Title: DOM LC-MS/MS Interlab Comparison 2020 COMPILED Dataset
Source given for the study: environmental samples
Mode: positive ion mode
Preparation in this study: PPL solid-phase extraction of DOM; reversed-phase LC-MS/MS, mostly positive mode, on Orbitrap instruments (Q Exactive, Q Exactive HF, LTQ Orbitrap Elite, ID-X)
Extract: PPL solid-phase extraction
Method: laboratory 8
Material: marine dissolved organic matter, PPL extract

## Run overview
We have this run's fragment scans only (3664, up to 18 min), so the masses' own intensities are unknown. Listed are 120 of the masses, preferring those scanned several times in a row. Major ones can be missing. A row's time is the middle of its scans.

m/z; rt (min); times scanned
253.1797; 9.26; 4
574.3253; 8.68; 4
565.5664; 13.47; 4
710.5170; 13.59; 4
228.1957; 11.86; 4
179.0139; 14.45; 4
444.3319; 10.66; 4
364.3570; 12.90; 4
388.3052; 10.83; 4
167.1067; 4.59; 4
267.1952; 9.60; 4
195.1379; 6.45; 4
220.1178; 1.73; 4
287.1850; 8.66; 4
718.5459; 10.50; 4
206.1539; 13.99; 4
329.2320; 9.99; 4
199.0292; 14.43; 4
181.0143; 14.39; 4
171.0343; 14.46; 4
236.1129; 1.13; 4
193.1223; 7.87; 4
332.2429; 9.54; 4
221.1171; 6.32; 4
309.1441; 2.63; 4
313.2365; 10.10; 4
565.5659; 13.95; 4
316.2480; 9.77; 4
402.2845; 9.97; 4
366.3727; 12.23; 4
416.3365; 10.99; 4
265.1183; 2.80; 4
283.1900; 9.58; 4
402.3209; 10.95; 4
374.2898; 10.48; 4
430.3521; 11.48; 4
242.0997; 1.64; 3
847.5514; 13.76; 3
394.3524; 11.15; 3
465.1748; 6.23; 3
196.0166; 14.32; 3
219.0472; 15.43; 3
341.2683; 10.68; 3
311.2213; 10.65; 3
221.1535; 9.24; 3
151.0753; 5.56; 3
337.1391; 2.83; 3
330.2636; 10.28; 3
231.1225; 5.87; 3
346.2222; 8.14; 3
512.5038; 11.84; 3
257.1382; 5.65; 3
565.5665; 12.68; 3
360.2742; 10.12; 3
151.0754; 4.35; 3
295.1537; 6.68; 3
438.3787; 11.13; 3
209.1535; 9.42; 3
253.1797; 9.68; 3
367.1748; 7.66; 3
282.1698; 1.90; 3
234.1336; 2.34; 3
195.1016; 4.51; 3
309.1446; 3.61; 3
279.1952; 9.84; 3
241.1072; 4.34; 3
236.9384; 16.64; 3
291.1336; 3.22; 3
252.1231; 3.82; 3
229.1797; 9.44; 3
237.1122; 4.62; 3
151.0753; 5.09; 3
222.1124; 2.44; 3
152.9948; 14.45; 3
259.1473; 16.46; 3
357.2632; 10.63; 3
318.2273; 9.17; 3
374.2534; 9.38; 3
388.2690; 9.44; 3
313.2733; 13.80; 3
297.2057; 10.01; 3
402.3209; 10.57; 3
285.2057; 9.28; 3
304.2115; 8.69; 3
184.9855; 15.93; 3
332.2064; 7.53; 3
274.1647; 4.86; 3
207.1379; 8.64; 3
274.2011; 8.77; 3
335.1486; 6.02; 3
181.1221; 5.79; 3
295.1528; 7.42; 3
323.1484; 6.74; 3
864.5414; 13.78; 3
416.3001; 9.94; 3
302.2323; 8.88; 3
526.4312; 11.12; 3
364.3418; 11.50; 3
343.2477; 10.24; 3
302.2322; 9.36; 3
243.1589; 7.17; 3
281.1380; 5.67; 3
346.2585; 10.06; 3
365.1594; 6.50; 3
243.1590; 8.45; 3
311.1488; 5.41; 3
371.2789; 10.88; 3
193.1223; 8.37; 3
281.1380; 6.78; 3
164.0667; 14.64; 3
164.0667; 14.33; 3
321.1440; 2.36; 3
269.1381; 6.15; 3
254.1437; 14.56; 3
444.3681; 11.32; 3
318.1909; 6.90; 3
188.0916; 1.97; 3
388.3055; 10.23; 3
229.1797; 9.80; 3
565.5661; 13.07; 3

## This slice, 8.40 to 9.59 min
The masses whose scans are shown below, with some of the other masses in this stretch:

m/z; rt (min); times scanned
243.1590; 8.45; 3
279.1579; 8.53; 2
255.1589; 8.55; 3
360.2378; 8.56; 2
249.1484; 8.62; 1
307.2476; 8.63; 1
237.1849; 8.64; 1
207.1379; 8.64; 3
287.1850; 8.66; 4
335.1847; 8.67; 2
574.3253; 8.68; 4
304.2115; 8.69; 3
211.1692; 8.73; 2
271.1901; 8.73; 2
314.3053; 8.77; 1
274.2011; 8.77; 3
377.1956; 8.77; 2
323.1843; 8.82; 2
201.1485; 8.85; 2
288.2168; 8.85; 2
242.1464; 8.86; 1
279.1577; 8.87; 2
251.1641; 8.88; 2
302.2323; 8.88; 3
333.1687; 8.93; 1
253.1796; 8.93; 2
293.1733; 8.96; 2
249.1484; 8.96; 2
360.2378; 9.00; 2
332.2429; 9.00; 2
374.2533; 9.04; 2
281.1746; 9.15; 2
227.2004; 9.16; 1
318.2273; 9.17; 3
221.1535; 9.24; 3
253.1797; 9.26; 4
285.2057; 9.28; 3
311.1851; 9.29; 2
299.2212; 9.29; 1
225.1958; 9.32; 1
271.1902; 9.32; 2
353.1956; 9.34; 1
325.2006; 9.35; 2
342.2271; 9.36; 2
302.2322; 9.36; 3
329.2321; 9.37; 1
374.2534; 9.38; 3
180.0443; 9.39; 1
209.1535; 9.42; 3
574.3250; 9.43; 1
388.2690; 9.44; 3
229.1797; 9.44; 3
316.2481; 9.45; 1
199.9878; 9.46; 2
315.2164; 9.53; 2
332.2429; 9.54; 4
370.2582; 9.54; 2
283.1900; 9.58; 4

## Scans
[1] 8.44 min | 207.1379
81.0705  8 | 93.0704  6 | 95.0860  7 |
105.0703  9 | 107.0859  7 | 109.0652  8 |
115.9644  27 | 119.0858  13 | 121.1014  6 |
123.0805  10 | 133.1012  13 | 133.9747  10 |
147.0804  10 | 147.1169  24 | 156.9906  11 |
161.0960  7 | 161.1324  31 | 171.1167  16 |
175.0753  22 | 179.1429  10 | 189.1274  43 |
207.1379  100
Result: Composition C13H19O2+; not identified further.
Annotated peaks: 207.1379 precursor; 189.1274 C13H17O+ (loss of H2O); 179.1429 C12H19O+ (loss of CO); 171.1167 C13H15+ (loss of 2 H2O); 161.1324 C12H17+ (loss of CH2O2); 161.0960 C11H13O+ (loss of C2H6O); 147.1169 C11H15+ (loss of C2H4O2); 147.0804 C10H11O+ (loss of C3H8O); 133.1012 C10H13+ (loss of C3H6O2); 123.0805 C8H11O+ (loss of C5H8O); 121.1014 C9H13+ (loss of C4H6O2); 119.0858 C9H11+ (loss of C4H8O2); 109.0652 C7H9O+ (loss of C6H10O); 107.0859 C8H11+; 105.0703 C8H9+; 95.0860 C7H11+; 93.0704 C7H9+; 81.0705 C6H9+

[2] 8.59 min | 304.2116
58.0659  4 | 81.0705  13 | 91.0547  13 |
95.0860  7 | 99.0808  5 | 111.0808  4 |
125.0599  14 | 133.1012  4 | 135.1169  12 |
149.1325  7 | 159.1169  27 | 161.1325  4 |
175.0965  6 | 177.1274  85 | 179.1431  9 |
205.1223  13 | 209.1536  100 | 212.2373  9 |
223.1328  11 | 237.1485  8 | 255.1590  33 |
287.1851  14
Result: Composition C15H30NO5+; not identified further.
Annotated peaks: 287.1851 C15H27O5+ (loss of NH3); 255.1590 C14H23O4+; 237.1485 C14H21O3+; 223.1328 C13H19O3+; 209.1536 C13H21O2+; 205.1223 C13H17O2+; 179.1431 C12H19O+; 177.1274 C12H17O+; 175.0965 C8H15O4+; 161.1325 C12H17+; 159.1169 C12H15+; 149.1325 C11H17+; 135.1169 C10H15+; 133.1012 C10H13+; 125.0599 C7H9O2+; 111.0808 C7H11O+; 99.0808 C6H11O+; 95.0860 C7H11+; 91.0547 C7H7+; 81.0705 C6H9+

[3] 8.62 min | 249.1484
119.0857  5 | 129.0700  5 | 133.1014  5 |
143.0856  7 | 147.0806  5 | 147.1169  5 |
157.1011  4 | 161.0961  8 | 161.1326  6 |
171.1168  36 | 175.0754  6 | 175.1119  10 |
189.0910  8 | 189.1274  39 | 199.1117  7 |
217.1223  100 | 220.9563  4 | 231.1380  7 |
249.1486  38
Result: Level 3: related to the [M+H]+ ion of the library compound, CC1C(=O)OC2C1CCC1(C)C(=O)C(=O)C(O)C(C)C21, with -O2 (-31.9898 Da). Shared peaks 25, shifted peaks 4. Ion C15H21O3+, neutral C15H20O3. Treat the relationship as a lead only.
Annotated peaks: 249.1486 precursor; 231.1380 C15H19O2+ (loss of H2O); 217.1223 C14H17O2+ (loss of CH4O); 199.1117 C14H15O+; 189.1274 C13H17O+ (loss of C2H4O2); 189.0910 C12H13O2+ (loss of C3H8O); 175.1119 C12H15O+ (loss of C3H6O2); 175.0754 C11H11O2+ (loss of C4H10O); 171.1168 C13H15+ (loss of C2H6O3); 161.1326 C12H17+ (loss of C3H4O3); 161.0961 C11H13O+ (loss of C4H8O2); 157.1011 C12H13+ (loss of C3H8O3); 147.1169 C11H15+; 147.0806 C10H11O+; 143.0856 C11H11+; 133.1014 C10H13+; 129.0700 C10H9+; 119.0857 C9H11+

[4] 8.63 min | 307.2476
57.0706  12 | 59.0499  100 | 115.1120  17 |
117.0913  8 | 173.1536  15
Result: Likely formula C16H34O5 ([M+H]+, ion C16H35O5+). Class: Organooxygen compounds.
Ranked candidates for C16H34O5 [M+H]+: 3-[3-[3-(3-butoxypropoxy)propoxy]propoxy]propan-1-ol, CCCCOCCCOCCCOCCCOCCCO 0.18; CCCCOCC(C)OCC(C)OCC(C)OCC(C)O 0.13; something else 0.69
Annotated peaks: 173.1536 C10H21O2+; 117.0913 C6H13O2+; 115.1120 C7H15O+; 59.0499 C3H7O+; 57.0706 C4H9+

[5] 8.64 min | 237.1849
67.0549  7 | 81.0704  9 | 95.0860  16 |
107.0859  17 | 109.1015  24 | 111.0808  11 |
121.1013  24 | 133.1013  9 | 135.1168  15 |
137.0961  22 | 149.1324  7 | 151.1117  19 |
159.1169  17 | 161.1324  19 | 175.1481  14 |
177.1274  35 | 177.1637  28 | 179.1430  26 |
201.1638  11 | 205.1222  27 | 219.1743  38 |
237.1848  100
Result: Composition C15H25O2+; not identified further.
Annotated peaks: 237.1848 precursor; 219.1743 C15H23O+ (loss of H2O); 201.1638 C15H21+ (loss of 2 H2O); 179.1430 C12H19O+ (loss of C3H6O); 177.1637 C13H21+ (loss of C2H4O2); 177.1274 C12H17O+ (loss of C3H8O); 175.1481 C13H19+ (loss of C2H6O2); 161.1324 C12H17+ (loss of C3H8O2); 159.1169 C12H15+; 151.1117 C10H15O+ (loss of C5H10O); 149.1324 C11H17+ (loss of C4H8O2); 137.0961 C9H13O+; 135.1168 C10H15+; 133.1013 C10H13+; 121.1013 C9H13+; 111.0808 C7H11O+; 109.1015 C8H13+; 107.0859 C8H11+; 95.0860 C7H11+; 81.0704 C6H9+; 67.0549 C5H7+

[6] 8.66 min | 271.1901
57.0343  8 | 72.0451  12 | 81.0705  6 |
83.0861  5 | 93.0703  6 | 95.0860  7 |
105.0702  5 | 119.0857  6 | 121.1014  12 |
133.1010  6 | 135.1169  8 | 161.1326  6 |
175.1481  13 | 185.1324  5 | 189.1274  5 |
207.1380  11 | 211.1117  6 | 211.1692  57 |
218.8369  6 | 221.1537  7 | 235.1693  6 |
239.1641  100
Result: Likely formula C15H26O4 ([M+H]+, ion C15H27O4+).
Annotated peaks: 239.1641 C14H23O3+ (loss of CH4O); 235.1693 C15H23O2+ (loss of 2 H2O); 221.1537 C14H21O2+; 211.1692 C13H23O2+ (loss of C2H4O2); 207.1380 C13H19O2+; 189.1274 C13H17O+; 185.1324 C14H17+; 175.1481 C13H19+; 161.1326 C12H17+; 135.1169 C10H15+; 133.1010 C10H13+; 121.1014 C9H13+; 119.0857 C9H11+; 105.0702 C8H9+; 95.0860 C7H11+; 93.0703 C7H9+; 83.0861 C6H11+; 81.0705 C6H9+; 57.0343 C3H5O+

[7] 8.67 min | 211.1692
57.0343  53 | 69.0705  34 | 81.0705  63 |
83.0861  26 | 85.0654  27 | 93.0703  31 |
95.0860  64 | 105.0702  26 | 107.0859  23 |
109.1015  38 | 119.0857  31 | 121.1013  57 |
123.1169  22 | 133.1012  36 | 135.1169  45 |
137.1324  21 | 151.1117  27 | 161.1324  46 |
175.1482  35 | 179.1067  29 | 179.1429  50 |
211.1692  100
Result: Composition C13H23O2+; not identified further.
Annotated peaks: 211.1692 precursor; 179.1429 C12H19O+ (loss of CH4O); 175.1482 C13H19+ (loss of 2 H2O); 161.1324 C12H17+; 151.1117 C10H15O+ (loss of C3H8O); 137.1324 C10H17+ (loss of C3H6O2); 135.1169 C10H15+ (loss of C3H8O2); 133.1012 C10H13+; 123.1169 C9H15+ (loss of C4H8O2); 121.1013 C9H13+ (loss of C4H10O2); 109.1015 C8H13+; 107.0859 C8H11+; 105.0702 C8H9+; 95.0860 C7H11+; 93.0703 C7H9+; 85.0654 C5H9O+; 83.0861 C6H11+; 81.0705 C6H9+; 69.0705 C5H9+; 57.0343 C3H5O+

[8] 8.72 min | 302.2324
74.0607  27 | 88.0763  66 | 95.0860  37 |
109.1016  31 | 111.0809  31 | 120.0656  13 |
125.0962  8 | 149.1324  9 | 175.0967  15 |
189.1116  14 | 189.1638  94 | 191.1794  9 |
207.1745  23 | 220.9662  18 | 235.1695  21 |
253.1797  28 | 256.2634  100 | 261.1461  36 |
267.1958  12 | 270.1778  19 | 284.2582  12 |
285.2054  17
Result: Composition C16H32NO4+; not identified further.
Annotated peaks: 267.1958 C16H27O3+ (loss of H2O + NH3); 253.1797 C15H25O3+; 235.1695 C15H23O2+; 207.1745 C14H23O+; 191.1794 C14H23+; 189.1638 C14H21+; 189.1116 C9H17O4+; 175.0967 C8H15O4+; 149.1324 C11H17+; 125.0962 C8H13O+; 111.0809 C7H11O+; 109.1016 C8H13+; 95.0860 C7H11+

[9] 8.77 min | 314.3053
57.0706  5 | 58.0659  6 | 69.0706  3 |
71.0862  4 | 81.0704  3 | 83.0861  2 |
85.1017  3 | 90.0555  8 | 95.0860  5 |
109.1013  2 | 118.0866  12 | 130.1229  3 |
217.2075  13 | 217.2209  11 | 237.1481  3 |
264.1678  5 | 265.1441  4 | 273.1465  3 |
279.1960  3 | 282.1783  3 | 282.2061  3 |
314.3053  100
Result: Likely formula C19H39NO2 ([M+H]+, ion C19H40NO2+).

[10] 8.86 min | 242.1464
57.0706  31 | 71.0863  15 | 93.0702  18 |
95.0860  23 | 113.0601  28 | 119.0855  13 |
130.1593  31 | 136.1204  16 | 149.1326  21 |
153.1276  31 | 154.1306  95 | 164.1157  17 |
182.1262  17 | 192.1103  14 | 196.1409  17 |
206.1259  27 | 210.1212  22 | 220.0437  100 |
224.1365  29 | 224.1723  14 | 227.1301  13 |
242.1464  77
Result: Tentative composition C13H21O4+. What was isolated is the M+1 isotope of that ion.

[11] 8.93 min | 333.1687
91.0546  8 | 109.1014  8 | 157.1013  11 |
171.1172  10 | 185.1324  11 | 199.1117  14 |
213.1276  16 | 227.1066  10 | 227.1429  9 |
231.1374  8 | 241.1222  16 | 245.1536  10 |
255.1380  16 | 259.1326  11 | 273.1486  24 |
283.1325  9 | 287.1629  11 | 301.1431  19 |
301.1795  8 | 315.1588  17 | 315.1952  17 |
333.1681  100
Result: Neutral losses: H2O to 315.1588, CH4O to 301.1431, CH2O2 to 287.1629, C2H4O2 to 273.1486. Low-mass fragments fit 171.1172 C13H15+, 157.1013 C12H13+, 109.1014 C8H13+, 91.0546 C7H7+.

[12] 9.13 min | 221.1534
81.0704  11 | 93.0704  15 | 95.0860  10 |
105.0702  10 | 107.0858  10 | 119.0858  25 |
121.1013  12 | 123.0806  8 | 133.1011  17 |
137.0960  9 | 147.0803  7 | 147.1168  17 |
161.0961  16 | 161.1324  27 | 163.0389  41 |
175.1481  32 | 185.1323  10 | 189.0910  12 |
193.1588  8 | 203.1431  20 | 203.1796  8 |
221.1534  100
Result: Composition C14H21O2+; not identified further.
Annotated peaks: 221.1534 precursor; 203.1431 C14H19O+ (loss of H2O); 193.1588 C13H21O+ (loss of CO); 185.1323 C14H17+ (loss of 2 H2O); 175.1481 C13H19+ (loss of CH2O2); 161.1324 C12H17+ (loss of C2H4O2); 161.0961 C11H13O+ (loss of C3H8O); 147.1168 C11H15+ (loss of C3H6O2); 147.0803 C10H11O+ (loss of C4H10O); 137.0960 C9H13O+ (loss of C5H8O); 133.1011 C10H13+ (loss of C4H8O2); 123.0806 C8H11O+ (loss of C6H10O); 121.1013 C9H13+; 119.0858 C9H11+; 107.0858 C8H11+; 105.0702 C8H9+; 95.0860 C7H11+; 93.0704 C7H9+; 81.0704 C6H9+

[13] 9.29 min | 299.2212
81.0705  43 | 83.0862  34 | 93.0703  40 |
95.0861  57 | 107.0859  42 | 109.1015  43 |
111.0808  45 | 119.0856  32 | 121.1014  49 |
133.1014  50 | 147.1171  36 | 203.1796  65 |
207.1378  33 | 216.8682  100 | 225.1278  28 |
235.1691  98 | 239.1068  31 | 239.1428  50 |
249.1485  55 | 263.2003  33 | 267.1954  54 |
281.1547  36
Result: Likely formula C17H30O4 ([M+H]+, ion C17H31O4+).
Annotated peaks: 267.1954 C16H27O3+ (loss of CH4O); 263.2003 C17H27O2+ (loss of 2 H2O); 235.1691 C15H23O2+; 203.1796 C15H23+; 147.1171 C11H15+; 133.1014 C10H13+; 121.1014 C9H13+; 119.0856 C9H11+; 111.0808 C7H11O+; 109.1015 C8H13+; 107.0859 C8H11+; 95.0861 C7H11+; 93.0703 C7H9+; 83.0862 C6H11+; 81.0705 C6H9+

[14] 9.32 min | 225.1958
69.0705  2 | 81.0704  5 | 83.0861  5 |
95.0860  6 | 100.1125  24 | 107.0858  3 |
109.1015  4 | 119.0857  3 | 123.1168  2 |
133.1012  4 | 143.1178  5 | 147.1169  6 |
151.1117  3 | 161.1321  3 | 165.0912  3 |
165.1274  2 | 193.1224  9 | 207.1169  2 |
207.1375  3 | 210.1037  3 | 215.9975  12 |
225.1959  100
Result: [M+H]+ of C13H24N2O; best candidate, uncertain: Dicyclohexylurea, O=C(NC1CCCCC1)NC1CCCCC1.
Ranked candidates for C13H24N2O [M+H]+: Dicyclohexylurea, O=C(NC1CCCCC1)NC1CCCCC1 0.68; something else 0.32
Annotated peaks: 225.1959 precursor; 165.1274 C11H17O+ (loss of C2H8N2); 161.1321 C12H17+; 151.1117 C10H15O+ (loss of C3H10N2); 147.1169 C11H15+; 143.1178 C7H15N2O+ (loss of C6H10); 133.1012 C10H13+; 123.1168 C9H15+; 119.0857 C9H11+; 109.1015 C8H13+; 107.0858 C8H11+; 100.1125 C6H14N+; 95.0860 C7H11+; 83.0861 C6H11+; 81.0704 C6H9+; 69.0705 C5H9+

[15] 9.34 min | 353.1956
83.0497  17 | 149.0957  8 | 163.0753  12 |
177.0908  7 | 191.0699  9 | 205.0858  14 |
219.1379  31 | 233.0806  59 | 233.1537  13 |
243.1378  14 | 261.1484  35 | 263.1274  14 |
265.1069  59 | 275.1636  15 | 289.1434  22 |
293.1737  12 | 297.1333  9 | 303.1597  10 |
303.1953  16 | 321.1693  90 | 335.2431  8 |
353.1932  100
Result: Neutral losses: CH4O to 321.1693, C4H8 to 297.1333. Low-mass fragments fit 83.0497 C5H7O+.

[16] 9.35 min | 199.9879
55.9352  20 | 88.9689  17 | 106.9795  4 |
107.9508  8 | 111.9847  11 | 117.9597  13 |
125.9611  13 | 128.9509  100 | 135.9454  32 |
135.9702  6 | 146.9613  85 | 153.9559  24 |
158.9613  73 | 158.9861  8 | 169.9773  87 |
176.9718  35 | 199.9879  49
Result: Reads as inorganic or metal-containing ion.

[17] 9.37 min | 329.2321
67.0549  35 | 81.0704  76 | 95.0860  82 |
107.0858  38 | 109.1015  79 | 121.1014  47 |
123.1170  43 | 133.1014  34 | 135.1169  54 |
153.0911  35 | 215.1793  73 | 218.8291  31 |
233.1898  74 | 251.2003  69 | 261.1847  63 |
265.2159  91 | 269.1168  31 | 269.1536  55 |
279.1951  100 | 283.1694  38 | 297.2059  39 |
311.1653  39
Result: Likely formula C18H32O5 ([M+H]+, ion C18H33O5+).
Annotated peaks: 297.2059 C17H29O4+ (loss of CH4O); 279.1951 C17H27O3+; 265.2159 C17H29O2+ (loss of CH2O2 + H2O); 261.1847 C17H25O2+; 251.2003 C16H27O2+ (loss of C2H6O3); 233.1898 C16H25O+; 215.1793 C16H23+; 153.0911 C9H13O2+; 135.1169 C10H15+; 133.1014 C10H13+; 123.1170 C9H15+; 121.1014 C9H13+; 109.1015 C8H13+; 107.0858 C8H11+; 95.0860 C7H11+; 81.0704 C6H9+; 67.0549 C5H7+

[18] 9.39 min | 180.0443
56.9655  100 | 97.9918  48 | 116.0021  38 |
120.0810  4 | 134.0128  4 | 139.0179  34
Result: Reads as calcium adduct ion (CaC6H10N3O+).

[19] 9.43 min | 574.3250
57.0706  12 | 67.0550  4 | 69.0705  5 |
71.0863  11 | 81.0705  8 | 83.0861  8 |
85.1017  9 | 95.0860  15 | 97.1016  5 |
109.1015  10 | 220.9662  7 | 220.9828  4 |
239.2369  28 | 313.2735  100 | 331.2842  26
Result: A weak lead: SQMG 16:0, C25H48O11S, [M+NH4]+.
Annotated peaks: 331.2842 C19H39O4+; 313.2735 C19H37O3+; 239.2369 C16H31O+; 109.1015 C8H13+; 97.1016 C7H13+; 95.0860 C7H11+; 85.1017 C6H13+; 83.0861 C6H11+; 81.0705 C6H9+; 71.0863 C5H11+; 69.0705 C5H9+; 67.0550 C5H7+; 57.0706 C4H9+

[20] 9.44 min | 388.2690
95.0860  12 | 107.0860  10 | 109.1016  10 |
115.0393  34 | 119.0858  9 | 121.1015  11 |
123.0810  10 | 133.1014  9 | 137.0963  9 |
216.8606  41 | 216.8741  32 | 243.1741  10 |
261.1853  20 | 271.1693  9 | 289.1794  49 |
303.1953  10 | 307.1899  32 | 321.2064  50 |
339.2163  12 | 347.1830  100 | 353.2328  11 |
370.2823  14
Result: Likely formula C20H34O6 ([M+NH4]+, ion C20H38NO6+).

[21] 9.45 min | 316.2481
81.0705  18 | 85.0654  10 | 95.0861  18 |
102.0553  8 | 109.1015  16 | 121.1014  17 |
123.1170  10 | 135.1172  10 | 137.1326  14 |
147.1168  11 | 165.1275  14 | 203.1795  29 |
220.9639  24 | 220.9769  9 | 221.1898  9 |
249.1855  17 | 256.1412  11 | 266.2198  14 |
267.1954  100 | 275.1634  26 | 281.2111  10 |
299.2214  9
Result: Likely formula C17H30O4 ([M+NH4]+, ion C17H34NO4+).
Annotated peaks: 299.2214 C17H31O4+ (loss of NH3); 281.2111 C17H29O3+ (loss of H2O + NH3); 267.1954 C16H27O3+; 249.1855 C16H25O2+; 221.1898 C15H25O+; 203.1795 C15H23+; 165.1275 C11H17O+; 147.1168 C11H15+; 137.1326 C10H17+; 135.1172 C10H15+; 123.1170 C9H15+; 121.1014 C9H13+; 109.1015 C8H13+; 95.0861 C7H11+; 85.0654 C5H9O+; 81.0705 C6H9+

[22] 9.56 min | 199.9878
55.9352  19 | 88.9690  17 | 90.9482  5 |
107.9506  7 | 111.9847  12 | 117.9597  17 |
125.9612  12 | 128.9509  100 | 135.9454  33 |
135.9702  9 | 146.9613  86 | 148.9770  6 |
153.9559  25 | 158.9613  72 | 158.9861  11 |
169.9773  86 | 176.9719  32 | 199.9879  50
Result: Reads as inorganic or metal-containing ion.

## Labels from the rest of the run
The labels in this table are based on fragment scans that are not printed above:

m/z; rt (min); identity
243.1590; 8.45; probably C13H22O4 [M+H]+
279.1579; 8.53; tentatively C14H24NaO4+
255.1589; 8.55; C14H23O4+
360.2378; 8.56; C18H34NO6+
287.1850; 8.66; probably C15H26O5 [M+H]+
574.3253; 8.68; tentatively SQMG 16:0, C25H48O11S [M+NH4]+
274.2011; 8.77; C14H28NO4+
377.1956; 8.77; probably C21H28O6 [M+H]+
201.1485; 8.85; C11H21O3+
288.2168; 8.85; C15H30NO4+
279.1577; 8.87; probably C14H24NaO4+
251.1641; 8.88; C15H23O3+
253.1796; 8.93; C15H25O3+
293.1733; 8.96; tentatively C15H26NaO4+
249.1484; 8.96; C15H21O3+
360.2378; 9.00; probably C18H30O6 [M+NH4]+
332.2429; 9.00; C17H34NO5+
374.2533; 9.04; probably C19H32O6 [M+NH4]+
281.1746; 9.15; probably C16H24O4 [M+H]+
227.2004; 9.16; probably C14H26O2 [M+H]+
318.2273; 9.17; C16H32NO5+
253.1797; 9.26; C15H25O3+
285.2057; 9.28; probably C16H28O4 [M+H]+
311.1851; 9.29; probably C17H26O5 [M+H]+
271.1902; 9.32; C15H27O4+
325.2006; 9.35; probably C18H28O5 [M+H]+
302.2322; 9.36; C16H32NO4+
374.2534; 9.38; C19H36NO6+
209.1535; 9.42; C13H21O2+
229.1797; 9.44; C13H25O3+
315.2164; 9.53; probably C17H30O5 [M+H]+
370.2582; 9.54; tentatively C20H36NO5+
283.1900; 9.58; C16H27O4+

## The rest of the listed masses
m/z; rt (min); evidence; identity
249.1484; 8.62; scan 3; probably C15H20O3 [M+H]+
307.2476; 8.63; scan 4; probably C16H34O5 [M+H]+
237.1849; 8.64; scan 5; C15H25O2+
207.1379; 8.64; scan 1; C13H19O2+
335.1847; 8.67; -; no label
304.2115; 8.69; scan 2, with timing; probably [M+NH4]+ of the molecule that gives 287.1850 (C15H26O5)
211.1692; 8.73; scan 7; C13H23O2+
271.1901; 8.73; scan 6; probably C15H26O4 [M+H]+
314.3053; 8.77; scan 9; probably C19H39NO2 [M+H]+
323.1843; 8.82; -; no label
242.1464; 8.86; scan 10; perhaps an isotope peak of C13H21O4+
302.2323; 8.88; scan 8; C16H32NO4+
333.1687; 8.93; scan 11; no label
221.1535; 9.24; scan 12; C14H21O2+
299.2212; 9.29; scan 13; probably C17H30O4 [M+H]+
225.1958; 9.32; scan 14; tentatively Dicyclohexylurea, C13H24N2O [M+H]+, usually a lab contaminant
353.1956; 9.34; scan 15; no label
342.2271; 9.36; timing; probably [M+NH4]+ of the molecule that gives 325.2006 (C18H28O5)
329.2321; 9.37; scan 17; probably C18H32O5 [M+H]+
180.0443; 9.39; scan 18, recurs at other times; probably a calcium adduct ion (perhaps background, or a peak's tail)
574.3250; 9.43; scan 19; tentatively SQMG 16:0, C25H48O11S [M+NH4]+
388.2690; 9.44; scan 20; probably C20H34O6 [M+NH4]+
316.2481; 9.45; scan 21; probably C17H30O4 [M+NH4]+
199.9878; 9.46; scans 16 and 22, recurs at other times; probably an inorganic or metal-containing ion (perhaps background, or a peak's tail)
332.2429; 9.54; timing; probably [M+NH4]+ of the molecule that gives 315.2164 (C17H30O5)

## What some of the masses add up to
- At 8.66 min, 2 masses probably come from one molecule, C15H26O5: 287.1850 [M+H]+ and 304.2115 [M+NH4]+.
- At 9.35 min, 2 masses probably come from one molecule, C18H28O5: 325.2006 [M+H]+ and 342.2271 [M+NH4]+.
- At 9.53 min, 2 masses probably come from one molecule, C17H30O5: 315.2164 [M+H]+ and 332.2429 [M+NH4]+.